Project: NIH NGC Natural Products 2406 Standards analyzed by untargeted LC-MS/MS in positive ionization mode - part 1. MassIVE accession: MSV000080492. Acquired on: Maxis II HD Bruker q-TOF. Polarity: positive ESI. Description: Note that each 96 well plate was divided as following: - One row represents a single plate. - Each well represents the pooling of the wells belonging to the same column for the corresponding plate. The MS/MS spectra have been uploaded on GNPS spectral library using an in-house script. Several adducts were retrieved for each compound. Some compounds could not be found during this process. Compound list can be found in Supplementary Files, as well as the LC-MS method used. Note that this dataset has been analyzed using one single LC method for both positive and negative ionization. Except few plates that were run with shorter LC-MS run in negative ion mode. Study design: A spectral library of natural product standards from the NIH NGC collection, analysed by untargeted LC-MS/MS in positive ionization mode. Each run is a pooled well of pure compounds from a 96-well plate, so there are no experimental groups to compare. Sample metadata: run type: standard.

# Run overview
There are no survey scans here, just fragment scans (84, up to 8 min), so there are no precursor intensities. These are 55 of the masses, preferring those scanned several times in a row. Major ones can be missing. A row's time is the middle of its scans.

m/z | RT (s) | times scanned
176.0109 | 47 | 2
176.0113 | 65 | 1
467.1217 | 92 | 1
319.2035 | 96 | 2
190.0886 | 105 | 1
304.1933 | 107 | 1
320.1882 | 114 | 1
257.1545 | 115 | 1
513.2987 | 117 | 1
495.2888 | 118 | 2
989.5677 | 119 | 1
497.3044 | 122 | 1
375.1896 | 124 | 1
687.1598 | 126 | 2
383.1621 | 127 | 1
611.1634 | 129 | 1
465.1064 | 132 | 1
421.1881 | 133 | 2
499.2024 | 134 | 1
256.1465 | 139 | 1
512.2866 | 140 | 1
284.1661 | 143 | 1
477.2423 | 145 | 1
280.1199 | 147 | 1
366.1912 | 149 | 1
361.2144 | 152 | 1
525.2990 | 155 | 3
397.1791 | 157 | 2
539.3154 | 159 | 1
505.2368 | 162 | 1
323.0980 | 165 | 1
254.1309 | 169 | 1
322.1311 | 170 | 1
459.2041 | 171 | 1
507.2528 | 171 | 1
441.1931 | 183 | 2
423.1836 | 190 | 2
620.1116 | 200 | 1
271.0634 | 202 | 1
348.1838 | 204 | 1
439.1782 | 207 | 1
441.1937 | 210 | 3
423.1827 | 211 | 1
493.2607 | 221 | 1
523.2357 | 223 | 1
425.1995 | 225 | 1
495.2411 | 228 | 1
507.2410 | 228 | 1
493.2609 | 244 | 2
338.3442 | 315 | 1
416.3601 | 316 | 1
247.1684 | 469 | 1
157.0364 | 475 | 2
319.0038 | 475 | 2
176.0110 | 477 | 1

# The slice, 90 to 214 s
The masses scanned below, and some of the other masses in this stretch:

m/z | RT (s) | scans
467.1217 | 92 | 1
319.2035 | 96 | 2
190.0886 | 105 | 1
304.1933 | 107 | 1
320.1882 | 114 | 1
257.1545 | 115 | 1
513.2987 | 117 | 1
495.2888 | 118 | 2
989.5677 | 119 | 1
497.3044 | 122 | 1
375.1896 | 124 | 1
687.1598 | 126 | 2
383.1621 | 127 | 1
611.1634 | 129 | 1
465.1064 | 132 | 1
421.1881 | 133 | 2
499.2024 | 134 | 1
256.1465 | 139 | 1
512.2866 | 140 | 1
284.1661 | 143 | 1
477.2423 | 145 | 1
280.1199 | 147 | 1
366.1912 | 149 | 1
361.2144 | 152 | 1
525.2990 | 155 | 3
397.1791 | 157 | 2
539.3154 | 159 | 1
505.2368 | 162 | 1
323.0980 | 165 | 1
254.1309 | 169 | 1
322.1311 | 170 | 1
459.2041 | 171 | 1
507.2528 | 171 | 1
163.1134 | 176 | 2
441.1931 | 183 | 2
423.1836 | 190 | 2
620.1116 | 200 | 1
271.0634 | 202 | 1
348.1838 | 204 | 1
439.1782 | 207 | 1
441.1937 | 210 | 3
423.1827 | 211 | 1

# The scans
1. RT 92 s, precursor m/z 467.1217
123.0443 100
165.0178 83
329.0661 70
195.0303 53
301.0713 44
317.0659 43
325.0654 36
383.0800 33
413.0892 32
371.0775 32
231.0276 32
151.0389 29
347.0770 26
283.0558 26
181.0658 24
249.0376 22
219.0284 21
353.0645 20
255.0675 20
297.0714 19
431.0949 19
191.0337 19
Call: Fragment formulas: 329.0661 C17H13O7+, 195.0303 C9H7O5+, 165.0178 C8H5O4+, 123.0443 C7H7O2+. Likely O=C1c2c(cc(O)c(C3OC(CO)C(O)C(O)C3O)c2O)OC(c2ccc(O)c(O)c2)C1O or a close isomer (C21H22O12, [M+H]+). Estimated probability 0.87.
Chance of each structure for C21H22O12 [M+H]+:
- O=C1c2c(cc(O)c(C3OC(CO)C(O)C(O)C3O)c2O)OC(c2ccc(O)c(O)c2)C1O: 44%
- other: 56%

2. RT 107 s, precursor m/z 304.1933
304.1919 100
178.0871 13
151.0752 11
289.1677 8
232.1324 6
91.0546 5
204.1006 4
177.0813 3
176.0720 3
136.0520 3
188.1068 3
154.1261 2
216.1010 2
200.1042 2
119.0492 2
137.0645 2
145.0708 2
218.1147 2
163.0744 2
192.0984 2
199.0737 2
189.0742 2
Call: Assigned product ions: 232.1324 C14H18NO2+, 204.1006 C12H14NO2+, 178.0871 C10H12NO2+, 176.0720 C10H10NO2+, 151.0752 C9H11O2+, 91.0546 C7H7+. Ion formula probably C18H26NO3+. Estimated probability 0.55.
Chance of each structure for C18H25NO3 [M+H]+:
- CC(C)CC1CN2CCc3cc(O)c(CO)cc3C2CC1=O: 6%
- CCC1CN2CCc3cc(O)c(OC)cc3C2CC1CC=O: 4%
- other: 90%

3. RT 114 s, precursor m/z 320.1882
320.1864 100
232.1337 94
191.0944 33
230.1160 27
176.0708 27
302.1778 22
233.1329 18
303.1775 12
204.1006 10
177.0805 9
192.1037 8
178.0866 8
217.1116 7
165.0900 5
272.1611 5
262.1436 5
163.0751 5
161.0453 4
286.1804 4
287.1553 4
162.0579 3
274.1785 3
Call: Assigned product ions: 302.1778 C18H24NO3+, 232.1337 C14H18NO2+, 230.1160 C14H16NO2+, 204.1006 C12H14NO2+, 192.1037 C11H14NO2+, 176.0708 C10H10NO2+. Ion formula probably C18H26NO4+. Estimated probability 0.72.

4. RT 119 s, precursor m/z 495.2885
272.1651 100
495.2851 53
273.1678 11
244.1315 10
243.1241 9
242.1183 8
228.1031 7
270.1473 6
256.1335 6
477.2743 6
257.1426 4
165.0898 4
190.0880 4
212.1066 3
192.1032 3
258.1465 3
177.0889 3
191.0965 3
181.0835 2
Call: Assigned product ions: 272.1651 C17H22NO2+, 270.1473 C17H20NO2+, 244.1315 C15H18NO2+, 243.1241 C12H19O5+, 242.1183 C15H16NO2+, 228.1031 C14H14NO2+. Ion formula probably C29H39N2O5+. Estimated probability 0.70.

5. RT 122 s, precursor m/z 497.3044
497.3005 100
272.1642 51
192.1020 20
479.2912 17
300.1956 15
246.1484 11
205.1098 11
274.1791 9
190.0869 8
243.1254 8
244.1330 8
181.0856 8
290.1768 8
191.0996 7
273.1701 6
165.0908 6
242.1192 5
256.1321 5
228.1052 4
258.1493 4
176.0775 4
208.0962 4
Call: Assigned ions: 479.2912 C29H39N2O4+, 300.1956 C19H26NO2+, 274.1791 C17H24NO2+, 272.1642 C17H22NO2+, 246.1484 C15H20NO2+, 192.1020 C11H14NO2+. Likely CCC1C[N+]2([O-])CCc3cc(OC)c(OC)cc3C2CC1CC1NCCc2cc(OC)c(OC)cc21 (C29H40N2O5, [M+H]+). Estimated probability 0.81. Likely class: Tetrahydroisoquinolines.
Chance of each structure for C29H40N2O5 [M+H]+:
- CCC1C[N+]2([O-])CCc3cc(OC)c(OC)cc3C2CC1CC1NCCc2cc(OC)c(OC)cc21: 81%
- CCC1CN(O)C2CC1CC1c3cc(OC)c(OC)cc3CCN1CCc1cc(OC)c(OC)cc12: 4%
- other: 15%

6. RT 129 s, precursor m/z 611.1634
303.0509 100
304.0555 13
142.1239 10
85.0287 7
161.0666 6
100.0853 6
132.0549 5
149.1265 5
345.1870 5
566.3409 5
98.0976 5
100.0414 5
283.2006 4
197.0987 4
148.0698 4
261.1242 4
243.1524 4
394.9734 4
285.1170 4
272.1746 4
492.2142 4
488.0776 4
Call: Fragments: 303.0509 C15H11O7+, 85.0287 C4H5O2+. Ion formula C27H31O16+; adduct and structure open. Estimated probability 0.99.

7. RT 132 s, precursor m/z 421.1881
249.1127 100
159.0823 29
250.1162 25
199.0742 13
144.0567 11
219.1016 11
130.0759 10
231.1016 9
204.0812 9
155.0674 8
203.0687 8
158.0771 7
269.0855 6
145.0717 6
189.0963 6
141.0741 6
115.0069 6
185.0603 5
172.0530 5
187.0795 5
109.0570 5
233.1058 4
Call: Peaks explained: 249.1127 C14H17O4+, 231.1016 C14H15O3+, 219.1016 C13H15O3+, 203.0687 C12H11O3+, 199.0742 C13H11O2+, 159.0823 C11H11O+. COc1cc(C2c3c(cc(O)c(O)c3OC)CC(CO)C2CO)cc(OC)c1OC; C22H28O8, [M+H]+. No standard was run. Estimated probability 1.00.
Chance of each structure for C22H28O8 [M+H]+:
- COc1cc(C2c3c(cc(O)c(O)c3OC)CC(CO)C2CO)cc(OC)c1OC: 100%
- other: 0%

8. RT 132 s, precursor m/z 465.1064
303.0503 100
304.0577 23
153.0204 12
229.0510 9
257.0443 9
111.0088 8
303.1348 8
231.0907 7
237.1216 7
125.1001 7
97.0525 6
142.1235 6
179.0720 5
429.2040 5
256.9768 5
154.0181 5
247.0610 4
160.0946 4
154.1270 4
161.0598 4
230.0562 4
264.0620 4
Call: Fragment formulas: 303.0503 C15H11O7+, 257.0443 C14H9O5+, 247.0610 C13H11O5+, 229.0510 C13H9O4+, 179.0720 C10H11O3+, 111.0088 C5H3O3+. Ion formula C21H21O12+; adduct and structure open. Estimated probability 0.99.

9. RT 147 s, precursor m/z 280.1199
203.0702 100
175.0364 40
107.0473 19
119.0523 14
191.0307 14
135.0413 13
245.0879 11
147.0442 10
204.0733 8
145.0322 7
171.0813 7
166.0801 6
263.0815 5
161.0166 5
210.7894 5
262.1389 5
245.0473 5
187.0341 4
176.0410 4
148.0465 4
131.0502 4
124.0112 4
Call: Fragment formulas: 203.0702 C12H11O3+, 147.0442 C9H7O2+, 107.0473 C7H7O+. Ion formula C14H18NO5+; adduct and structure open. Estimated probability 0.91.
Chance of each structure for C14H14O5 [M+NH4]+:
- Khellactone, CC1(C)Oc2ccc3ccc(=O)oc3c2C(O)C1O: 36%
- other: 64%

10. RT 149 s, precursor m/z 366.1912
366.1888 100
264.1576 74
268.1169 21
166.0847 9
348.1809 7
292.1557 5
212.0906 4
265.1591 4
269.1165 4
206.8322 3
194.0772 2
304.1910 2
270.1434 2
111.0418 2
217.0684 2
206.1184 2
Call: Assigned ions: 348.1809 C17H27NNaO5+, 292.1557 C16H22NO4+. Likely CCC=C(C)C(O)C(C)C(=O)NCC(=O)C(C)C(O)C(C)C(=O)O (C17H29NO6, [M+Na]+). Estimated probability 0.79.
Chance of each structure for C17H29NO6 [M+Na]+:
- CCC=C(C)C(O)C(C)C(=O)NCC(=O)C(C)C(O)C(C)C(=O)O: 79%
- other: 21%

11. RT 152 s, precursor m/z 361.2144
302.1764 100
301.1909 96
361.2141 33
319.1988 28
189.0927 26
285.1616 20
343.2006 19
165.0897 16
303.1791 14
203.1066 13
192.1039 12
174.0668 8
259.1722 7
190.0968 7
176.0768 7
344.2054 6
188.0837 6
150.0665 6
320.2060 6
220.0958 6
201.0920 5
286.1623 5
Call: Fragments: 302.1764 C18H24NO3+, 301.1909 C18H25N2O2+. Likely formula C20H28N2O4 ([M+H]+, ion C20H29N2O4+). Estimated probability 0.88.

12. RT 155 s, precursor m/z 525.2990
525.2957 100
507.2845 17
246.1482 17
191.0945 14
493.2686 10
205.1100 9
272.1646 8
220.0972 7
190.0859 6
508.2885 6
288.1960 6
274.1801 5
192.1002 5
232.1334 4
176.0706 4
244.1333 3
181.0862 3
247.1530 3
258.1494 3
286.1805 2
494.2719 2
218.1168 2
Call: Peaks explained: 507.2845 C30H39N2O5+, 246.1482 C15H20NO2+. Likely formula C30H40N2O6 ([M+H]+, ion C30H41N2O6+). Estimated probability 0.79.

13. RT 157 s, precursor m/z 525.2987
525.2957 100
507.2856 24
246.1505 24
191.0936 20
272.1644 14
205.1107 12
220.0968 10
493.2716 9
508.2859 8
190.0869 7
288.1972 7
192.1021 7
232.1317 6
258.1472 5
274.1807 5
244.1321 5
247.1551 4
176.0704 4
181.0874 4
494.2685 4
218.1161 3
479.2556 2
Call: Fragment formulas: 507.2856 C30H39N2O5+, 272.1644 C17H22NO2+, 246.1505 C15H20NO2+. Likely formula C30H40N2O6 ([M+H]+, ion C30H41N2O6+). Estimated probability 0.79.

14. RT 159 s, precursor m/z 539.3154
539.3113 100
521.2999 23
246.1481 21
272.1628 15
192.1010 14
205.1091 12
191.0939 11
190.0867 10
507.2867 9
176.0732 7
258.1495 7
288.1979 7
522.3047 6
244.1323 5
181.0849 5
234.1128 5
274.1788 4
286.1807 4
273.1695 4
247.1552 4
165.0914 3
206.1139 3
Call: Assigned ions: 521.2999 C31H41N2O5+, 507.2867 C30H39N2O5+, 272.1628 C17H22NO2+, 246.1481 C15H20NO2+, 192.1010 C11H14NO2+, 190.0867 C11H12NO2+. Likely formula C31H42N2O6 ([M+H]+, ion C31H43N2O6+). Estimated probability 0.83.
Chance of each structure for C31H42N2O6 [M+H]+:
- CCC1C[N+]2([O-])CCc3cc(OC)c(OC)cc3C2CC1CC1c2cc(OC)c(OC)cc2CCN1C(C)=O (in silico): 12%
- other: 88%

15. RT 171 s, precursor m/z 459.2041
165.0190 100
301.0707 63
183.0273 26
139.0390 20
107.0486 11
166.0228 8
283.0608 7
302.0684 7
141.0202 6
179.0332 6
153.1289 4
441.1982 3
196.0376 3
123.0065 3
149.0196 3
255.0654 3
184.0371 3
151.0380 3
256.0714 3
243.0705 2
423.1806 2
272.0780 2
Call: Fragments: 301.0707 C16H13O6+, 183.0273 C8H7O5+, 165.0190 C8H5O4+, 139.0390 C7H7O3+. Ion formula probably C25H31O8+. Estimated probability 0.55.

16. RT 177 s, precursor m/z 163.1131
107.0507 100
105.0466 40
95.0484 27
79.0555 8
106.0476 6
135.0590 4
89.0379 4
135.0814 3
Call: Ion formula C11H15O+; adduct and structure open. Estimated probability 1.00.

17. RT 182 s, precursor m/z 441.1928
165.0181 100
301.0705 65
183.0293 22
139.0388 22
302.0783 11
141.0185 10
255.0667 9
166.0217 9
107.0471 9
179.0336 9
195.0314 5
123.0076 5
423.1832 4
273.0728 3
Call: Assigned ions: 301.0705 C16H13O6+, 165.0181 C8H5O4+. Ion formula C25H29O7+; adduct and structure open. Estimated probability 1.00. Likely class: Flavonoids.

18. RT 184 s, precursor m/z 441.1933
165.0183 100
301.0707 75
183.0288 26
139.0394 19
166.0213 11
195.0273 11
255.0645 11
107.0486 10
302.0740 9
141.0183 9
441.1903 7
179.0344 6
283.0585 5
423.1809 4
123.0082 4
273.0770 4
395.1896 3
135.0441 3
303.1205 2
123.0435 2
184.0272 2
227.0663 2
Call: Fragments: 301.0707 C16H13O6+, 183.0288 C8H7O5+, 165.0183 C8H5O4+. Ion formula C25H29O7+; adduct and structure open. Estimated probability 1.00. Likely class: Flavonoids.

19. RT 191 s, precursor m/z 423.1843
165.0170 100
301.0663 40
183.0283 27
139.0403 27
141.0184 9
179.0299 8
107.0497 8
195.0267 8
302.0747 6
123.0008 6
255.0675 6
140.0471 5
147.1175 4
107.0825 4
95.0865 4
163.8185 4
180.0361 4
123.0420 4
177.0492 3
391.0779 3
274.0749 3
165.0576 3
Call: Ion formula probably C25H27O6+. A better scan would help confirm this. Estimated probability 0.50.

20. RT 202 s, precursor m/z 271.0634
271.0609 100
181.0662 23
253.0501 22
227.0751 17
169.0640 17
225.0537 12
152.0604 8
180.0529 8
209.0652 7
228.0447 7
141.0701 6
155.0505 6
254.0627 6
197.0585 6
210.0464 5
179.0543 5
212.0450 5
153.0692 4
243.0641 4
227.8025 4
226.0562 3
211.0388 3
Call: Assigned product ions: 253.0501 C15H9O4+, 225.0537 C14H9O3+, 181.0662 C13H9O+, 169.0640 C12H9O+, 155.0505 C11H7O+, 141.0701 C11H9+. Ion formula probably C15H11O5+. Estimated probability 0.84.

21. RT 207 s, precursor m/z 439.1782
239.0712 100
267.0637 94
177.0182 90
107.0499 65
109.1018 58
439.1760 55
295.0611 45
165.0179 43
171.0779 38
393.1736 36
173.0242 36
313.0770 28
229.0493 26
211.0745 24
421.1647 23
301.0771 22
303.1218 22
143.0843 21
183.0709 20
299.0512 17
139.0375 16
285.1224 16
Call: Likely formula C25H26O7 ([M+H]+, ion C25H27O7+). A better scan would help confirm this. Estimated probability 0.72.

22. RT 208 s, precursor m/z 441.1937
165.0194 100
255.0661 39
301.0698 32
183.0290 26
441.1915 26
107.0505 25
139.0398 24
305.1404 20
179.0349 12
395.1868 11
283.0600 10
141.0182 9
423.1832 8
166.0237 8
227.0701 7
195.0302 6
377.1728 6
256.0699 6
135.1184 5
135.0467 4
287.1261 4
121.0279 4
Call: Ion formula probably C25H29O7+. A better scan would help confirm this. Estimated probability 0.72.

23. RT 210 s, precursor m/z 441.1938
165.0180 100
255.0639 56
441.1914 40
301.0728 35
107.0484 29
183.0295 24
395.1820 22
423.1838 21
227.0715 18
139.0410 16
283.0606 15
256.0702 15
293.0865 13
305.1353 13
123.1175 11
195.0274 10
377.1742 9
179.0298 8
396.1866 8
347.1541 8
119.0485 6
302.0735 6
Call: Likely formula C25H28O7 ([M+H]+, ion C25H29O7+). A better scan would help confirm this. Estimated probability 0.75.

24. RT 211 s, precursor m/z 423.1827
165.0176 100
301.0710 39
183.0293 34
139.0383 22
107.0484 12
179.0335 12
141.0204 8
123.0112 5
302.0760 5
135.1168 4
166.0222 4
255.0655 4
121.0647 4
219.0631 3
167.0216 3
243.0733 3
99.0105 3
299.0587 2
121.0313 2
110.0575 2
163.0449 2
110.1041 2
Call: Comes out with scan 23, and the two masses fit one molecule, C25H28O7, as [M+H]+ there and [M+H-H2O]+ here. So this ion is probably C25H27O6+.

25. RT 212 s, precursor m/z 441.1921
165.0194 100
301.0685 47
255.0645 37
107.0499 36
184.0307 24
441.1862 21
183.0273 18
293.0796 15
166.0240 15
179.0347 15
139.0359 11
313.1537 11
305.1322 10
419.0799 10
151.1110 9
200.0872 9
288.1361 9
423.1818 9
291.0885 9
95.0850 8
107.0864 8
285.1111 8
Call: Peaks explained: 301.0685 C16H13O6+, 255.0645 C15H11O4+, 165.0194 C8H5O4+. Likely formula C25H28O7 ([M+H]+, ion C25H29O7+). Estimated probability 0.76.
Chance of each structure for C25H28O7 [M+H]+:
- tanariflavanone D, C=C(C)C(O)CCC(C)=CCc1c(O)cc2c(c1O)C(=O)CC(c1ccc(O)c(O)c1)O2: 21%
- CC(C)=CCCC(C)(O)C1Cc2c(cc3c(c2O)C(=O)C(O)C(c2ccc(O)cc2)O3)O1: 5%
- other: 74%

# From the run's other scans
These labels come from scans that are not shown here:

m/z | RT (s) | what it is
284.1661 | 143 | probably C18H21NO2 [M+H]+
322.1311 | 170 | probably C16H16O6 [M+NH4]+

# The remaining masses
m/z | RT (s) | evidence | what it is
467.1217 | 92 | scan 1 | likely O=C1c2c(cc(O)c(C3OC(CO)C(O)C(O)C3O)c2O)OC(c2ccc(O)c(O)c2)C1O or an isomer, C21H22O12 [M+H]+
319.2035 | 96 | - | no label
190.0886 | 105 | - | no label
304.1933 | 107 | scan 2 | tentatively C18H26NO3+
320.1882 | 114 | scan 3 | tentatively C18H26NO4+
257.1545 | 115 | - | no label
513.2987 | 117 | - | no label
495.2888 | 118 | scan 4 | tentatively C29H39N2O5+
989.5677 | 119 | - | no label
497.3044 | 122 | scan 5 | likely CCC1C[N+]2([O-])CCc3cc(OC)c(OC)cc3C2CC1CC1NCCc2cc(OC)c(OC)cc21, C29H40N2O5 [M+H]+
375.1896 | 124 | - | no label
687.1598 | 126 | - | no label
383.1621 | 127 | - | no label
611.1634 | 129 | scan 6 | C27H31O16+
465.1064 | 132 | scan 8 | C21H21O12+
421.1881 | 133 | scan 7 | COc1cc(C2c3c(cc(O)c(O)c3OC)CC(CO)C2CO)cc(OC)c1OC, C22H28O8 [M+H]+
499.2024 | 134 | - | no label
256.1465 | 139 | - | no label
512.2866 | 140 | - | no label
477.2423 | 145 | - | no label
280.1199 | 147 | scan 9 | C14H18NO5+
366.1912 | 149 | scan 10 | likely CCC=C(C)C(O)C(C)C(=O)NCC(=O)C(C)C(O)C(C)C(=O)O, C17H29NO6 [M+Na]+
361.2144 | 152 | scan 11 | probably C20H28N2O4 [M+H]+
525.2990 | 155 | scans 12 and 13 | probably C30H40N2O6 [M+H]+
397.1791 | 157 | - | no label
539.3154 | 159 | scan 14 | probably C31H42N2O6 [M+H]+
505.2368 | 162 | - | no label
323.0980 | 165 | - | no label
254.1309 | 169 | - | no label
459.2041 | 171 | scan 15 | tentatively C25H31O8+
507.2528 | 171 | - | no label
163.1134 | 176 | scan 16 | C11H15O+
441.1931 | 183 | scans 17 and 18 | C25H29O7+
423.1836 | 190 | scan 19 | tentatively C25H27O6+
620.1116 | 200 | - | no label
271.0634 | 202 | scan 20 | tentatively C15H11O5+
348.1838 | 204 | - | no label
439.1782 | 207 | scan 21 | probably C25H26O7 [M+H]+
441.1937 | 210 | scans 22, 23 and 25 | probably C25H28O7 [M+H]+
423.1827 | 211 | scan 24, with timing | probably [M+H-H2O]+ of the molecule that gives 441.1937 (C25H28O7)

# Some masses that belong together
- At 210 s, 2 masses probably come from one molecule, C25H28O7: 441.1937 [M+H]+ and 423.1827 [M+H-H2O]+.